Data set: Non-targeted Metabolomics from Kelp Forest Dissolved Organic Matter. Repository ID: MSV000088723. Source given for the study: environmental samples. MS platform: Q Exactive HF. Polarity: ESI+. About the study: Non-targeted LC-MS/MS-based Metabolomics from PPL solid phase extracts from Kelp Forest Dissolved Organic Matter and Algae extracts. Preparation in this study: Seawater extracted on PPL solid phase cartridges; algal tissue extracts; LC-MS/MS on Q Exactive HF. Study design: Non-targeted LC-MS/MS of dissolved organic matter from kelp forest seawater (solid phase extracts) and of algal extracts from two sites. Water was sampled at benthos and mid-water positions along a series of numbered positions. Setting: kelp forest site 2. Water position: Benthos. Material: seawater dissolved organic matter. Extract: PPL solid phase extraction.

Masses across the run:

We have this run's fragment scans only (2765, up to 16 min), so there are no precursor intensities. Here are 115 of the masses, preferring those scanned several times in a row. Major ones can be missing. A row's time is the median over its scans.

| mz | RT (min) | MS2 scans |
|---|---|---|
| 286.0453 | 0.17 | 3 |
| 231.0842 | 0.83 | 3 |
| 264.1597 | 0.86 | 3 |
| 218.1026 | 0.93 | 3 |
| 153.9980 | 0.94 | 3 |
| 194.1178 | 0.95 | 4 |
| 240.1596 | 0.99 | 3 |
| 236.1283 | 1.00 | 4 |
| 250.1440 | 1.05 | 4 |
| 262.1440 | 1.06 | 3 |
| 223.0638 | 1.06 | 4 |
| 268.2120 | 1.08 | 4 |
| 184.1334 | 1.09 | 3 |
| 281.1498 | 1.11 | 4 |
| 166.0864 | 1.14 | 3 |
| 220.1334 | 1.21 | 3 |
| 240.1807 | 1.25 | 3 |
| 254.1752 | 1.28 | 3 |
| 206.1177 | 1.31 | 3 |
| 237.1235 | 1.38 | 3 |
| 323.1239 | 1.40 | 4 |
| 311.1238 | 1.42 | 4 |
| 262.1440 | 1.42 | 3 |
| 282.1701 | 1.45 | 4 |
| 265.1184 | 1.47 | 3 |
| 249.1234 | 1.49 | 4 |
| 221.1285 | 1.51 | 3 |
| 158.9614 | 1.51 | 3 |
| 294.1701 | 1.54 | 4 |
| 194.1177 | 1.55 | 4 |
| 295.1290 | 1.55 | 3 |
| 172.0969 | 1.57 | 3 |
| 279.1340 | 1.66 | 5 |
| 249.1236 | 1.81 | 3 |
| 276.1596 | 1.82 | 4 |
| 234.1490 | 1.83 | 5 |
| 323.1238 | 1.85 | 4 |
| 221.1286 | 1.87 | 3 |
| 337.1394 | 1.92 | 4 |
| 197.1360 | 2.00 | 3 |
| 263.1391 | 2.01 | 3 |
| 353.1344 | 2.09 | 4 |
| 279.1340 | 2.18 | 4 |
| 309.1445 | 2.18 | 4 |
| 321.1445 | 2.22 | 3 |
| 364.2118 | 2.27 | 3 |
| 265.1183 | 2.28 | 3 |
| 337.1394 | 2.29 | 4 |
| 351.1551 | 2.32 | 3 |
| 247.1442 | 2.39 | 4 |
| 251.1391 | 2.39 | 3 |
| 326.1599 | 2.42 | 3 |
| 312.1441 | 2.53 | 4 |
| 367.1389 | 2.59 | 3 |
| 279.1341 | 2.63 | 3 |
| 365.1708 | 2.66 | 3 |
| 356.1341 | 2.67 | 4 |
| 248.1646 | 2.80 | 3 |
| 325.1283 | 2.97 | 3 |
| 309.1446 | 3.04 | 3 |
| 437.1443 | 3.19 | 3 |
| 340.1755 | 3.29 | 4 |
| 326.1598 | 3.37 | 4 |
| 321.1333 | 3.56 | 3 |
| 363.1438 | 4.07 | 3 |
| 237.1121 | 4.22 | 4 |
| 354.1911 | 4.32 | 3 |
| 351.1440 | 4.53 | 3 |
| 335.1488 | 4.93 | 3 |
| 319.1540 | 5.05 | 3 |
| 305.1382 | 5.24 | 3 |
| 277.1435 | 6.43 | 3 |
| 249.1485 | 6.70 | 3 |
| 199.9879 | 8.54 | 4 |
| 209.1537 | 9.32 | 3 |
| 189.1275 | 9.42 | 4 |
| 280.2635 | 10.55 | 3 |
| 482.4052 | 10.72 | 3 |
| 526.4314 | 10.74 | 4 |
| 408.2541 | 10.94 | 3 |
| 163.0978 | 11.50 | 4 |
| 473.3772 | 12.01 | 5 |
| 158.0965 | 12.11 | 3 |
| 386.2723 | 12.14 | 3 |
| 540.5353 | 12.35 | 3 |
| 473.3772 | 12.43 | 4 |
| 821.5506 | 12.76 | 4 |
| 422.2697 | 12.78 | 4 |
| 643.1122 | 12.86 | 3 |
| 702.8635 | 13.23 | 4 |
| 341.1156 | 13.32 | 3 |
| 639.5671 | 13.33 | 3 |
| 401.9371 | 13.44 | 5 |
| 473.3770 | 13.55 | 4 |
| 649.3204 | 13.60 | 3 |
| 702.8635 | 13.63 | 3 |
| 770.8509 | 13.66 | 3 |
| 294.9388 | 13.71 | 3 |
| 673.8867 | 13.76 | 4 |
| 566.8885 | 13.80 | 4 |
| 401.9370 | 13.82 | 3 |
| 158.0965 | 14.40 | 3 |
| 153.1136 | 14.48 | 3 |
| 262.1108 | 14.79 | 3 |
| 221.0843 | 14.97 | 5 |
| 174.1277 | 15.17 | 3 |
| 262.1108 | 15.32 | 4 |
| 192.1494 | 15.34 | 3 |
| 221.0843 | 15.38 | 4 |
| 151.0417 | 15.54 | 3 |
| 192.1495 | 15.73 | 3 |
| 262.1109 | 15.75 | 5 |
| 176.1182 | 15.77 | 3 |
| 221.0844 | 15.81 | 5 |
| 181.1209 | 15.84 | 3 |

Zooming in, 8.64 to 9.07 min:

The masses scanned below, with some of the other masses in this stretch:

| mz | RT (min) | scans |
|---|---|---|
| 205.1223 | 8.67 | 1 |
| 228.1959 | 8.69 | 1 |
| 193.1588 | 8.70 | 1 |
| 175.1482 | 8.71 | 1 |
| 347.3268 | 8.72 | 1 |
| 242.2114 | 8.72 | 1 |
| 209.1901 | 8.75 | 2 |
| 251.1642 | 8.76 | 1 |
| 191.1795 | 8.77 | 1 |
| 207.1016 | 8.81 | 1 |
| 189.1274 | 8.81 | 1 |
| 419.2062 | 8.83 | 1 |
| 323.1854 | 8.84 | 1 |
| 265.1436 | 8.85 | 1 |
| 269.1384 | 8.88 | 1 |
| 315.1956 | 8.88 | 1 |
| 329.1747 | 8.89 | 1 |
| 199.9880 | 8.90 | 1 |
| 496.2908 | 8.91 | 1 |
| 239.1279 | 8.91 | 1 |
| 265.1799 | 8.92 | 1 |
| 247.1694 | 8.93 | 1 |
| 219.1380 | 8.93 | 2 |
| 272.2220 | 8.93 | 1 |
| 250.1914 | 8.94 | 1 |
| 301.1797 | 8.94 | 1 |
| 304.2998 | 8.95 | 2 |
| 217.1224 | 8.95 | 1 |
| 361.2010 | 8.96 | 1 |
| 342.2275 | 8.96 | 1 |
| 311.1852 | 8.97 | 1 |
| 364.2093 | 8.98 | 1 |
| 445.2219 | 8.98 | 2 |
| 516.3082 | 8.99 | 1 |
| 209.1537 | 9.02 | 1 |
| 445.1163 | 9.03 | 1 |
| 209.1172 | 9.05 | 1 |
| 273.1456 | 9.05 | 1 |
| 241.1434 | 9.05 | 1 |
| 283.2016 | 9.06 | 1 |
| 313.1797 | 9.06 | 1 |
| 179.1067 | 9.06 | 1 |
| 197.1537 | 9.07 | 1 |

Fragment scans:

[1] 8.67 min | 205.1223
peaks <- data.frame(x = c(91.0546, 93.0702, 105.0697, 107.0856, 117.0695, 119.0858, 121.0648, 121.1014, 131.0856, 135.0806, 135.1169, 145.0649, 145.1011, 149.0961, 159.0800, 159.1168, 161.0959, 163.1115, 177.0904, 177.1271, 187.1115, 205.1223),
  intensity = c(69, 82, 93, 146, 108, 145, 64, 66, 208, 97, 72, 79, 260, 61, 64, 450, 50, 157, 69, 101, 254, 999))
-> The ion is C13H17O2+. (p = 1.00).
Peaks:
- 205.1223 = precursor
- 187.1115 = C13H15O+ (H2O lost)
- 177.1271 = C12H17O+ (CO lost)
- 163.1115 = C11H15O+ (C2H2O lost)
- 161.0959 = C11H13O+ (C2H4O lost)
- 159.1168 = C12H15+ (CH2O2 lost)
- 159.0800 = C11H11O+ (C2H6O lost)
- 149.0961 = C10H13O+ (C3H4O lost)
- 145.1011 = C11H13+ (C2H4O2 lost)
- 145.0649 = C10H9O+ (C3H8O lost)
- 135.1169 = C10H15+ (C3H2O2 lost)
- 135.0806 = C9H11O+ (C4H6O lost)
- 131.0856 = C10H11+ (C3H6O2 lost)
- 121.1014 = C9H13+ (C4H4O2 lost)
- 121.0648 = C8H9O+ (C5H8O lost)
- 119.0858 = C9H11+ (C4H6O2 lost)
- 117.0695 = C9H9+ (C4H8O2 lost)
- 107.0856 = C8H11+ (C5H6O2 lost)
- 105.0697 = C8H9+
- 93.0702 = C7H9+
- 91.0546 = C7H7+

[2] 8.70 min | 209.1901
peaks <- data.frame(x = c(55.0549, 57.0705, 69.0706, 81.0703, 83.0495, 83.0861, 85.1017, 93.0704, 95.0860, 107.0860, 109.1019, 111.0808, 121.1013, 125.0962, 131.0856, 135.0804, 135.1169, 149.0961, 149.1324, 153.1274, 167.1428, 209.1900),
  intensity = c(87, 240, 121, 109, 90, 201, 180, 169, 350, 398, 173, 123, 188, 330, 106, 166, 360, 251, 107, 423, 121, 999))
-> The ion is C14H25O+. (p = 1.00).
Peaks:
- 209.1900 = precursor
- 167.1428 = C11H19O+ (C3H6 lost)
- 153.1274 = C10H17O+ (C4H8 lost)
- 149.1324 = C11H17+ (C3H8O lost)
- 135.1169 = C10H15+ (C4H10O lost)
- 125.0962 = C8H13O+ (C6H12 lost)
- 121.1013 = C9H13+ (C5H12O lost)
- 111.0808 = C7H11O+ (C7H14 lost)
- 109.1019 = C8H13+
- 107.0860 = C8H11+
- 95.0860 = C7H11+
- 93.0704 = C7H9+
- 85.1017 = C6H13+
- 83.0861 = C6H11+
- 83.0495 = C5H7O+
- 81.0703 = C6H9+
- 69.0706 = C5H9+
- 57.0705 = C4H9+
- 55.0549 = C4H7+

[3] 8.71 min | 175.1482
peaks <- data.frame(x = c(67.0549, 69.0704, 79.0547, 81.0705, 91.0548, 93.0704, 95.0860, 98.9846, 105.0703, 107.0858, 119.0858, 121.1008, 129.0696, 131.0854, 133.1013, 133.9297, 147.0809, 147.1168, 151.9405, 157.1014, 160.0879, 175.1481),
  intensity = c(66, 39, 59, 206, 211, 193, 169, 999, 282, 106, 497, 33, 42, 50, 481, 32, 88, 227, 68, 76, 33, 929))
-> The ion is C13H19+. Possibly formed in the source. (p = 0.98).
Peaks:
- 175.1481 = precursor
- 147.1168 = C11H15+ (C2H4 lost)
- 133.1013 = C10H13+ (C3H6 lost)
- 131.0854 = C10H11+ (C3H8 lost)
- 119.0858 = C9H11+ (C4H8 lost)
- 107.0858 = C8H11+ (C5H8 lost)
- 105.0703 = C8H9+ (C5H10 lost)
- 95.0860 = C7H11+ (C6H8 lost)
- 93.0704 = C7H9+ (C6H10 lost)
- 91.0548 = C7H7+ (C6H12 lost)
- 81.0705 = C6H9+ (C7H10 lost)
- 79.0547 = C6H7+ (C7H12 lost)
- 67.0549 = C5H7+

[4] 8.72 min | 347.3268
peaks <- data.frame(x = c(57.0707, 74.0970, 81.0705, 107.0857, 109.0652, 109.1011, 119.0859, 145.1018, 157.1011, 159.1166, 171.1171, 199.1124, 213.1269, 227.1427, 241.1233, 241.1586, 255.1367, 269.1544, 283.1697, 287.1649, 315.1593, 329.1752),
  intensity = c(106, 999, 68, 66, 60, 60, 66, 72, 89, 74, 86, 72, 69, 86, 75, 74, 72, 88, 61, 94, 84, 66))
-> By mass alone: 145.1018 C11H13+, 119.0859 C9H11+, 109.1011 C8H13+, 109.0652 C7H9O+, 107.0857 C8H11+, 81.0705 C6H9+, 74.0970 C4H12N+. Candidate ion formulas, none certain: C19H43N2O3+ 0.23.

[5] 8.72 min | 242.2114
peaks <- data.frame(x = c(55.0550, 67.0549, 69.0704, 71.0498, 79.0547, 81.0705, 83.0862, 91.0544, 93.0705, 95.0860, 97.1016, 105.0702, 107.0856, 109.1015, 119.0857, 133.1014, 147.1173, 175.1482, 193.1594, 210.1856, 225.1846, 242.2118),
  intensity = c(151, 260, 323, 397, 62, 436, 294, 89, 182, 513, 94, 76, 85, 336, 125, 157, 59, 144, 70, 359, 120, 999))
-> C14H28NO2+; most likely C14H27NO2 as [M+H]+. No structure assigned. (p = 0.75).
Peaks:
- 242.2118 = precursor
- 225.1846 = C14H25O2+ (NH3 lost)
- 210.1856 = C13H24NO+ (CH4O lost)
- 193.1594 = C13H21O+
- 175.1482 = C13H19+
- 147.1173 = C11H15+
- 133.1014 = C10H13+
- 119.0857 = C9H11+
- 109.1015 = C8H13+
- 107.0856 = C8H11+
- 105.0702 = C8H9+
- 97.1016 = C7H13+
- 95.0860 = C7H11+
- 93.0705 = C7H9+
- 91.0544 = C7H7+
- 83.0862 = C6H11+
- 81.0705 = C6H9+
- 79.0547 = C6H7+
- 71.0498 = C4H7O+
- 69.0704 = C5H9+
- 67.0549 = C5H7+
- 55.0550 = C4H7+
Ranked candidates for C14H27NO2 [M+H]+:
- methyl (Z)-13-aminotridec-8-enoate, COC(=O)CCCCCCC=CCCCCN (0.41)
- other (0.59)

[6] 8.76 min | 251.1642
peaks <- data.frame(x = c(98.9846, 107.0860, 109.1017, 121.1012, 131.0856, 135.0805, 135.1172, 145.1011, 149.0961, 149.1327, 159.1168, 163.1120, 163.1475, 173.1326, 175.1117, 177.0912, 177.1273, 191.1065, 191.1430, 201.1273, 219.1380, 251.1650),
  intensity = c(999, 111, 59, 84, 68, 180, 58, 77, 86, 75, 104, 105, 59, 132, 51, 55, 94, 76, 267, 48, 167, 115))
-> C15H23O3+; most likely C15H22O3 as [M+H]+. No structure assigned. (p = 0.89).
Peaks:
- 251.1650 = precursor
- 219.1380 = C14H19O2+ (CH4O lost)
- 201.1273 = C14H17O+
- 191.1430 = C13H19O+ (C2H4O2 lost)
- 191.1065 = C12H15O2+ (C3H8O lost)
- 177.1273 = C12H17O+ (C3H6O2 lost)
- 177.0912 = C11H13O2+ (C4H10O lost)
- 175.1117 = C12H15O+ (C3H8O2 lost)
- 173.1326 = C13H17+ (C2H6O3 lost)
- 163.1120 = C11H15O+ (C4H8O2 lost)
- 159.1168 = C12H15+ (C3H8O3 lost)
- 149.1327 = C11H17+
- 149.0961 = C10H13O+
- 145.1011 = C11H13+
- 135.1172 = C10H15+
- 135.0805 = C9H11O+
- 131.0856 = C10H11+
- 121.1012 = C9H13+
- 109.1017 = C8H13+
- 107.0860 = C8H11+

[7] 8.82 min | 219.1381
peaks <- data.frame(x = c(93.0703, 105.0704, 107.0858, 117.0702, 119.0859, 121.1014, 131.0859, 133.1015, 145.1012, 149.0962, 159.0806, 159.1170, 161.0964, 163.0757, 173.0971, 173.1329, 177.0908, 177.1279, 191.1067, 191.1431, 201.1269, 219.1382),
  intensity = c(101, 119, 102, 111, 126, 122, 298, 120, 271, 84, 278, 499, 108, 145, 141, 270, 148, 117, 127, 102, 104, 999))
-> The ion is C14H19O2+. (p = 1.00).
Peaks:
- 219.1382 = precursor
- 191.1431 = C13H19O+ (CO lost)
- 191.1067 = C12H15O2+ (C2H4 lost)
- 177.1279 = C12H17O+ (C2H2O lost)
- 177.0908 = C11H13O2+ (C3H6 lost)
- 173.1329 = C13H17+ (CH2O2 lost)
- 173.0971 = C12H13O+ (C2H6O lost)
- 163.0757 = C10H11O2+ (C4H8 lost)
- 161.0964 = C11H13O+ (C3H6O lost)
- 159.1170 = C12H15+ (C2H4O2 lost)
- 159.0806 = C11H11O+ (C3H8O lost)
- 149.0962 = C10H13O+ (C4H6O lost)
- 145.1012 = C11H13+ (C3H6O2 lost)
- 133.1015 = C10H13+ (C4H6O2 lost)
- 131.0859 = C10H11+ (C4H8O2 lost)
- 121.1014 = C9H13+ (C5H6O2 lost)
- 119.0859 = C9H11+
- 117.0702 = C9H9+
- 107.0858 = C8H11+
- 105.0704 = C8H9+
- 93.0703 = C7H9+

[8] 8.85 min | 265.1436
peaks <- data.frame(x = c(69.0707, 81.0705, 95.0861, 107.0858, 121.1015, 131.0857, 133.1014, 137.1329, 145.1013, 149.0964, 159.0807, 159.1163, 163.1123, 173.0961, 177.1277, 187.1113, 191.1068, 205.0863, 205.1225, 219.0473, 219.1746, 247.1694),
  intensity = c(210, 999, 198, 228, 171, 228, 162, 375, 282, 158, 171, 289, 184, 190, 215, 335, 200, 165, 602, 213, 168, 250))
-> The ion is C15H21O4+. (p = 1.00).
Peaks:
- 205.1225 = C13H17O2+ (C2H4O2 lost)
- 205.0863 = C12H13O3+ (C3H8O lost)
- 191.1068 = C12H15O2+ (C3H6O2 lost)
- 187.1113 = C13H15O+ (C2H6O3 lost)
- 177.1277 = C12H17O+ (C3H4O3 lost)
- 173.0961 = C12H13O+ (C3H8O3 lost)
- 163.1123 = C11H15O+
- 159.1163 = C12H15+
- 159.0807 = C11H11O+
- 149.0964 = C10H13O+
- 145.1013 = C11H13+
- 137.1329 = C10H17+
- 133.1014 = C10H13+
- 131.0857 = C10H11+
- 121.1015 = C9H13+
- 107.0858 = C8H11+
- 95.0861 = C7H11+
- 81.0705 = C6H9+
- 69.0707 = C5H9+

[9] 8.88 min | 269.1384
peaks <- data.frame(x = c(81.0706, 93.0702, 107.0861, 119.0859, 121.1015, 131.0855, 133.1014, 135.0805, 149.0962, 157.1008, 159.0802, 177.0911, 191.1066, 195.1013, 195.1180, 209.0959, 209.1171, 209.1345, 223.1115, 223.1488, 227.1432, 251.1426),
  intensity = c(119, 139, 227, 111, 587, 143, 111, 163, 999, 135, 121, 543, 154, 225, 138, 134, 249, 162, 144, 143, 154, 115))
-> Tentative composition C14H21O5+. (p = 0.67).
Peaks:
- 209.1171 = C12H17O3+ (C2H4O2 lost)
- 195.1013 = C11H15O3+ (C3H6O2 lost)
- 191.1066 = C12H15O2+ (C2H6O3 lost)
- 177.0911 = C11H13O2+ (C3H8O3 lost)
- 159.0802 = C11H11O+
- 157.1008 = C12H13+
- 149.0962 = C10H13O+
- 135.0805 = C9H11O+
- 133.1014 = C10H13+
- 131.0855 = C10H11+
- 121.1015 = C9H13+
- 119.0859 = C9H11+
- 107.0861 = C8H11+
- 93.0702 = C7H9+
- 81.0706 = C6H9+

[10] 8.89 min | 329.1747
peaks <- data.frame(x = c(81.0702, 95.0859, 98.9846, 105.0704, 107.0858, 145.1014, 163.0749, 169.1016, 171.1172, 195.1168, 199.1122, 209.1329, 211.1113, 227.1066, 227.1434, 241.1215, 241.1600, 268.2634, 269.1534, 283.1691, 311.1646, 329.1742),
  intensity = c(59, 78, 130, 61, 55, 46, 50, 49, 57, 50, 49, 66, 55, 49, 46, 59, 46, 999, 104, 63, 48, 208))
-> The ion is C20H25O4+. Much of the strong signal is not assigned to this ion.

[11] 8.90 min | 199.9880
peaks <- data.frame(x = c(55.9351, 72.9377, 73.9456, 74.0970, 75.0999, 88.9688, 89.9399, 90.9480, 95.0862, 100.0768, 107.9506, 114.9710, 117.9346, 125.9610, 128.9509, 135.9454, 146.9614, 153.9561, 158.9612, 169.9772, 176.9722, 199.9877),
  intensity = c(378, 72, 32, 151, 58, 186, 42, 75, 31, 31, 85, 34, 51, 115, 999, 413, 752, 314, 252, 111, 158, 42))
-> Reads as inorganic or metal-containing ion. (p = 0.80)

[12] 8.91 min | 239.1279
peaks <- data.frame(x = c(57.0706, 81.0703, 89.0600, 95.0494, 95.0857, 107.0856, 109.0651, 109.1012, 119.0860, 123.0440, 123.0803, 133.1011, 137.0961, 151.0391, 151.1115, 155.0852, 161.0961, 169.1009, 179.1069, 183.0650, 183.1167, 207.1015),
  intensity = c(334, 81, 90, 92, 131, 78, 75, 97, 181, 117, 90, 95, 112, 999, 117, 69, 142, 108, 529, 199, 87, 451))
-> C13H19O4+; most likely C13H18O4 as [M+H]+. No structure assigned. (p = 0.86).
Peaks:
- 207.1015 = C12H15O3+ (CH4O lost)
- 183.0650 = C9H11O4+ (C4H8 lost)
- 179.1069 = C11H15O2+ (C2H4O2 lost)
- 161.0961 = C11H13O+ (C2H6O3 lost)
- 155.0852 = C12H11+
- 151.1115 = C10H15O+ (C3H4O3 lost)
- 151.0391 = C8H7O3+ (C5H12O lost)
- 137.0961 = C9H13O+
- 133.1011 = C10H13+
- 123.0803 = C8H11O+
- 123.0440 = C7H7O2+
- 119.0860 = C9H11+
- 109.1012 = C8H13+
- 109.0651 = C7H9O+
- 107.0856 = C8H11+
- 95.0857 = C7H11+
- 95.0494 = C6H7O+
- 89.0600 = C4H9O2+
- 81.0703 = C6H9+
- 57.0706 = C4H9+

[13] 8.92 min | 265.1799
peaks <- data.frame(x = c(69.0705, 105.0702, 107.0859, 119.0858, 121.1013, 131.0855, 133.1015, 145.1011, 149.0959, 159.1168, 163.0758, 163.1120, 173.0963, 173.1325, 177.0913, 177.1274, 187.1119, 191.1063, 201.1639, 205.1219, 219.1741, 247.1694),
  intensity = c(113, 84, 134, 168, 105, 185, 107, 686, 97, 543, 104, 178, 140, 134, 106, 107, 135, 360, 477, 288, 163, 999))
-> C16H25O3+; most likely C16H24O3 as [M+H]+. No structure assigned. (p = 0.88).
Peaks:
- 247.1694 = C16H23O2+ (H2O lost)
- 219.1741 = C15H23O+ (CH2O2 lost)
- 205.1219 = C13H17O2+ (C3H8O lost)
- 201.1639 = C15H21+ (CH2O2 + H2O lost)
- 191.1063 = C12H15O2+ (C4H10O lost)
- 187.1119 = C13H15O+
- 177.1274 = C12H17O+ (C4H8O2 lost)
- 177.0913 = C11H13O2+ (C5H12O lost)
- 173.1325 = C13H17+ (C3H8O3 lost)
- 163.1120 = C11H15O+
- 163.0758 = C10H11O2+
- 159.1168 = C12H15+
- 149.0959 = C10H13O+
- 145.1011 = C11H13+
- 133.1015 = C10H13+
- 131.0855 = C10H11+
- 121.1013 = C9H13+
- 119.0858 = C9H11+
- 107.0859 = C8H11+
- 105.0702 = C8H9+
- 69.0705 = C5H9+

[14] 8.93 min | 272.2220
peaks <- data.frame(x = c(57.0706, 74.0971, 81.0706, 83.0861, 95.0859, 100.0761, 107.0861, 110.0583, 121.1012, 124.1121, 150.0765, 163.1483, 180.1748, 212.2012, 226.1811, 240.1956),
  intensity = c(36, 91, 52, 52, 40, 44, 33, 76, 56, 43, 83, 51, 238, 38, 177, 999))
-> C15H30NO3+; most likely C15H29NO3 as [M+H]+. No structure assigned. (p = 0.97).
Peaks:
- 240.1956 = C14H26NO2+ (CH4O lost)
- 226.1811 = C13H24NO2+ (C2H6O lost)
- 180.1748 = C12H22N+ (C3H8O3 lost)
- 163.1483 = C12H19+
- 124.1121 = C8H14N+
- 121.1012 = C9H13+
- 100.0761 = C5H10NO+
- 83.0861 = C6H11+
- 81.0706 = C6H9+
- 74.0971 = C4H12N+

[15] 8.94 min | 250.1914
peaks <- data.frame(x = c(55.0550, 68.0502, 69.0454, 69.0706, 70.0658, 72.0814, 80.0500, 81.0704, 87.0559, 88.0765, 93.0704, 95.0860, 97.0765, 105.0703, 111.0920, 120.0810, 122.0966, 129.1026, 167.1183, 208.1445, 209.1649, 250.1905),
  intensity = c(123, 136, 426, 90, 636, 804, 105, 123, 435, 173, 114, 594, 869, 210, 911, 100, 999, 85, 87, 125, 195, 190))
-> Losses from the precursor: C3H6 to 208.1445. Candidate ion formulas, none certain: C14H24N3O+ 0.71. If right, neutral C14H23N3O, [M+H]+. Assuming C14H24N3O+: assigned ions: 209.1649 C12H21N2O+, 208.1445 C11H18N3O+, 167.1183 C9H15N2O+, 129.1026 C6H13N2O+, 122.0966 C8H12N+, 120.0810 C8H10N+, 111.0920 C6H11N2+, 105.0703 C8H9+, 97.0765 C5H9N2+, 95.0860 C7H11+, 93.0704 C7H9+, 88.0765 C4H10NO+, 87.0559 C3H7N2O+, 81.0704 C6H9+, 80.0500 C5H6N+, 72.0814 C4H10N+, 70.0658 C4H8N+, 69.0706 C5H9+, 69.0454 C3H5N2+, 68.0502 C4H6N+, 55.0550 C4H7+.

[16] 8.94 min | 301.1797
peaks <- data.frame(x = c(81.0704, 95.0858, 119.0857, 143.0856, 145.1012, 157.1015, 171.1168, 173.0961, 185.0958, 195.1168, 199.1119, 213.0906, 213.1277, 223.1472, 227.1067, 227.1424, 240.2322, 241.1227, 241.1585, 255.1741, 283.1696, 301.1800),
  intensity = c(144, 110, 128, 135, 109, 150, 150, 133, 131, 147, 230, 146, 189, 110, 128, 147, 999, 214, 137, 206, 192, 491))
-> The ion is C19H25O3+. (p = 1.00).
Peaks:
- 301.1800 = precursor
- 283.1696 = C19H23O2+ (H2O lost)
- 255.1741 = C18H23O+ (CH2O2 lost)
- 241.1585 = C17H21O+ (C2H4O2 lost)
- 241.1227 = C16H17O2+ (C3H8O lost)
- 227.1067 = C15H15O2+ (C4H10O lost)
- 213.1277 = C15H17O+ (C4H8O2 lost)
- 213.0906 = C14H13O2+ (C5H12O lost)
- 199.1119 = C14H15O+
- 195.1168 = C15H15+
- 185.0958 = C13H13O+
- 173.0961 = C12H13O+
- 171.1168 = C13H15+
- 157.1015 = C12H13+
- 145.1012 = C11H13+
- 143.0856 = C11H11+
- 119.0857 = C9H11+
- 95.0858 = C7H11+
- 81.0704 = C6H9+

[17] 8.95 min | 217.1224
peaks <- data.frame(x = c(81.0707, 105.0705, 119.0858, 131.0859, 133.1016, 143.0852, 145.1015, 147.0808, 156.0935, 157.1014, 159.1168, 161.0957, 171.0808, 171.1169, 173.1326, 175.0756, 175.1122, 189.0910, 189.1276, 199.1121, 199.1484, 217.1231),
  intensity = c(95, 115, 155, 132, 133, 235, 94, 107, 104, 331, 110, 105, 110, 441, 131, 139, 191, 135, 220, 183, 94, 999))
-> The ion is C14H17O2+. (p = 0.99).
Peaks:
- 217.1231 = precursor
- 199.1121 = C14H15O+ (H2O lost)
- 189.1276 = C13H17O+ (CO lost)
- 189.0910 = C12H13O2+ (C2H4 lost)
- 175.1122 = C12H15O+ (C2H2O lost)
- 175.0756 = C11H11O2+ (C3H6 lost)
- 173.1326 = C13H17+ (CO2 lost)
- 171.1169 = C13H15+ (CH2O2 lost)
- 171.0808 = C12H11O+ (C2H6O lost)
- 161.0957 = C11H13O+ (C3H4O lost)
- 159.1168 = C12H15+ (C2H2O2 lost)
- 157.1014 = C12H13+ (C2H4O2 lost)
- 156.0935 = C12H12+•
- 147.0808 = C10H11O+ (C4H6O lost)
- 145.1015 = C11H13+ (C3H4O2 lost)
- 143.0852 = C11H11+ (C3H6O2 lost)
- 133.1016 = C10H13+ (C4H4O2 lost)
- 131.0859 = C10H11+ (C4H6O2 lost)
- 119.0858 = C9H11+ (C5H6O2 lost)
- 105.0705 = C8H9+
- 81.0707 = C6H9+

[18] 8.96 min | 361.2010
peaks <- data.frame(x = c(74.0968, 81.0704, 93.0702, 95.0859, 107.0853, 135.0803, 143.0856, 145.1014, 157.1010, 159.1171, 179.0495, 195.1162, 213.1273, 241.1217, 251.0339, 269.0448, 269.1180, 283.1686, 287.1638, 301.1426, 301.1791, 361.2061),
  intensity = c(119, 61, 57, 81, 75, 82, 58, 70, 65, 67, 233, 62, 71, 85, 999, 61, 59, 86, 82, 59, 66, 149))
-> Tentative composition C21H29O5+. Much of the strong signal is not assigned to this ion.

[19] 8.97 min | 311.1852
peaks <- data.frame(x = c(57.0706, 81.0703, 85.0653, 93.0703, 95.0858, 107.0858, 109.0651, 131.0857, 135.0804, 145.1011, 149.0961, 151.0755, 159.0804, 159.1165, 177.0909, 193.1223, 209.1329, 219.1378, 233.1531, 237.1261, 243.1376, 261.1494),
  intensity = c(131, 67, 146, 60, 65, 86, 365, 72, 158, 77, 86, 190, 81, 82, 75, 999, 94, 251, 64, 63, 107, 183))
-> C17H27O5+; most likely C17H26O5 as [M+H]+. No structure assigned. (p = 0.88).
Peaks:
- 261.1494 = C16H21O3+
- 243.1376 = C16H19O2+
- 219.1378 = C14H19O2+ (C3H8O3 lost)
- 209.1329 = C16H17+
- 193.1223 = C12H17O2+
- 177.0909 = C11H13O2+
- 159.1165 = C12H15+
- 159.0804 = C11H11O+
- 151.0755 = C9H11O2+
- 149.0961 = C10H13O+
- 145.1011 = C11H13+
- 135.0804 = C9H11O+
- 131.0857 = C10H11+
- 109.0651 = C7H9O+
- 107.0858 = C8H11+
- 95.0858 = C7H11+
- 93.0703 = C7H9+
- 85.0653 = C5H9O+
- 81.0703 = C6H9+
- 57.0706 = C4H9+

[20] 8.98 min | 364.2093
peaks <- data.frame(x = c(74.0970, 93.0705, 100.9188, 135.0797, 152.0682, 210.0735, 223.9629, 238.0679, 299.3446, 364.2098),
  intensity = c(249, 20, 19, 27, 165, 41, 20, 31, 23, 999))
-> C18H31NNaO5+; most likely C18H31NO5 as [M+Na]+. No structure assigned. (p = 0.77). Likely class: Carboxylic acids and derivatives. This ion alone may not settle the call.
Peaks:
- 364.2098 = precursor
- 210.0735 = C8H13NNaO4+
- 152.0682 = C6H11NNaO2+
- 93.0705 = C7H9+
- 74.0970 = C4H12N+

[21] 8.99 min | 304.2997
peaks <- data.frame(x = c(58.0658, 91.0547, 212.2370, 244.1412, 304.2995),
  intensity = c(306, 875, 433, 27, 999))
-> [M]+ of C21H38N: Benzododecinium, CCCCCCCCCCCC[N+](C)(C)Cc1ccccc1, or an isomer much like it. (p = 0.97). Likely class: Benzene and substituted derivatives.
Peaks:
- 304.2995 = precursor
- 212.2370 = C14H30N+ (C7H8 lost)
- 91.0547 = C7H7+
- 58.0658 = C3H8N+

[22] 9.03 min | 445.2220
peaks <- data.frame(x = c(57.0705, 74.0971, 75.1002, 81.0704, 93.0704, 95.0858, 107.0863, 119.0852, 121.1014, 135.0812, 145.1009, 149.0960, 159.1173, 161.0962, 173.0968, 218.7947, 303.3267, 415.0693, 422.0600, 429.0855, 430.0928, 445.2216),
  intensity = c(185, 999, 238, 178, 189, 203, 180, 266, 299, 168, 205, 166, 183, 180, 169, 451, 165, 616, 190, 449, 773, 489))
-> Tentative composition C25H33O7+.

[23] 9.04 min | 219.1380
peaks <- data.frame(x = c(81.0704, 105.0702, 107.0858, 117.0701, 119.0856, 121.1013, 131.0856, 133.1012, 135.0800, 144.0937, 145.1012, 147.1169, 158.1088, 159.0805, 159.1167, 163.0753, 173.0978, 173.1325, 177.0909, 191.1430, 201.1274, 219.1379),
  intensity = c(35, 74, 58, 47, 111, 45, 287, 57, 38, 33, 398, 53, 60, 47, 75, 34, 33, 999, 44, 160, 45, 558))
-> The ion is C14H19O2+. (p = 1.00).
Peaks:
- 219.1379 = precursor
- 201.1274 = C14H17O+ (H2O lost)
- 191.1430 = C13H19O+ (CO lost)
- 177.0909 = C11H13O2+ (C3H6 lost)
- 173.1325 = C13H17+ (CH2O2 lost)
- 159.1167 = C12H15+ (C2H4O2 lost)
- 159.0805 = C11H11O+ (C3H8O lost)
- 147.1169 = C11H15+ (C3H4O2 lost)
- 145.1012 = C11H13+ (C3H6O2 lost)
- 133.1012 = C10H13+ (C4H6O2 lost)
- 131.0856 = C10H11+ (C4H8O2 lost)
- 121.1013 = C9H13+ (C5H6O2 lost)
- 119.0856 = C9H11+
- 117.0701 = C9H9+
- 107.0858 = C8H11+
- 105.0702 = C8H9+

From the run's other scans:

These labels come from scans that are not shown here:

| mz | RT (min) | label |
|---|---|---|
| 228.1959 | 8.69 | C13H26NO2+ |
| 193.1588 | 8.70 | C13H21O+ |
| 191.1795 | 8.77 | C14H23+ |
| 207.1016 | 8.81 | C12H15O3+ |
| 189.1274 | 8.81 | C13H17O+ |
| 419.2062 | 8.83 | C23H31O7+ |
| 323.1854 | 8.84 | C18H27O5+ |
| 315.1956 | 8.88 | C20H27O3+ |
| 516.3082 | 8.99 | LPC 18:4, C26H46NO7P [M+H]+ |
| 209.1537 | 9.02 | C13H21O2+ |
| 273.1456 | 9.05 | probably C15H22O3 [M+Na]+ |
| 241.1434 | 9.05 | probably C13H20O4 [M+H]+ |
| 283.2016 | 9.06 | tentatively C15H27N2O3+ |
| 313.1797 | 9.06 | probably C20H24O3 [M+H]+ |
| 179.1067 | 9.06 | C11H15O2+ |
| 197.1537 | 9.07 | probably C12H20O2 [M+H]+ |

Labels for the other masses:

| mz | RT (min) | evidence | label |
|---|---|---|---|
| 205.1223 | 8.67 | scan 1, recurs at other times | C13H17O2+ (perhaps background, or a peak's tail) |
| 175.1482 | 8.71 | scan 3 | C13H19+ |
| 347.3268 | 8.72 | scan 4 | unlabelled |
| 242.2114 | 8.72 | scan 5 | probably C14H27NO2 [M+H]+ |
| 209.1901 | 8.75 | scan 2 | C14H25O+ |
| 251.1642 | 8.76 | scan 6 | probably C15H22O3 [M+H]+ |
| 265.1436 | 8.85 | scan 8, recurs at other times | C15H21O4+ (perhaps background, or a peak's tail) |
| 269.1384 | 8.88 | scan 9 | tentatively C14H21O5+ |
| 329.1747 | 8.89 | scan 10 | probably C20H25O4+ (the spectrum may be mixed) |
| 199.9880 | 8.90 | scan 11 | probably an inorganic or metal-containing ion |
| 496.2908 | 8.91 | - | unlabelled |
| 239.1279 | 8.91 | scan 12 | probably C13H18O4 [M+H]+ |
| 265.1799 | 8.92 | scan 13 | probably C16H24O3 [M+H]+ |
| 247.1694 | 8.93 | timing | probably [M+H-H2O]+ of the molecule that gives 265.1799 (C16H24O3) |
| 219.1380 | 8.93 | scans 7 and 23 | C14H19O2+ |
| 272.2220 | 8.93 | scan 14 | probably C15H29NO3 [M+H]+ |
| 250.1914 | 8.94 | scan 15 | unlabelled |
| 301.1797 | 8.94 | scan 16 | C19H25O3+ |
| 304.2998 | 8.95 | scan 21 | Benzododecinium or an isomer, C21H38N [M]+, usually a lab contaminant |
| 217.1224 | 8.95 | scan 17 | C14H17O2+ |
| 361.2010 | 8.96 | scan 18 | tentatively C21H29O5+ (the spectrum may be mixed) |
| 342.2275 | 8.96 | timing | probably [M+H]+ of the molecule that gives 364.2093 (C18H31NO5) |
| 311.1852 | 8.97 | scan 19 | probably C17H26O5 [M+H]+ |
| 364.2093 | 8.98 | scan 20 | probably C18H31NO5 [M+Na]+ |
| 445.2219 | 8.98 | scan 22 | tentatively C25H33O7+ |
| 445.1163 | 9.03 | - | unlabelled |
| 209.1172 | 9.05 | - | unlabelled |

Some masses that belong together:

- At 8.92 min, 2 masses probably come from one molecule, C16H24O3: 265.1799 [M+H]+ and 247.1694 [M+H-H2O]+.
- At 8.98 min, 2 masses probably come from one molecule, C18H31NO5: 364.2093 [M+Na]+ and 342.2275 [M+H]+.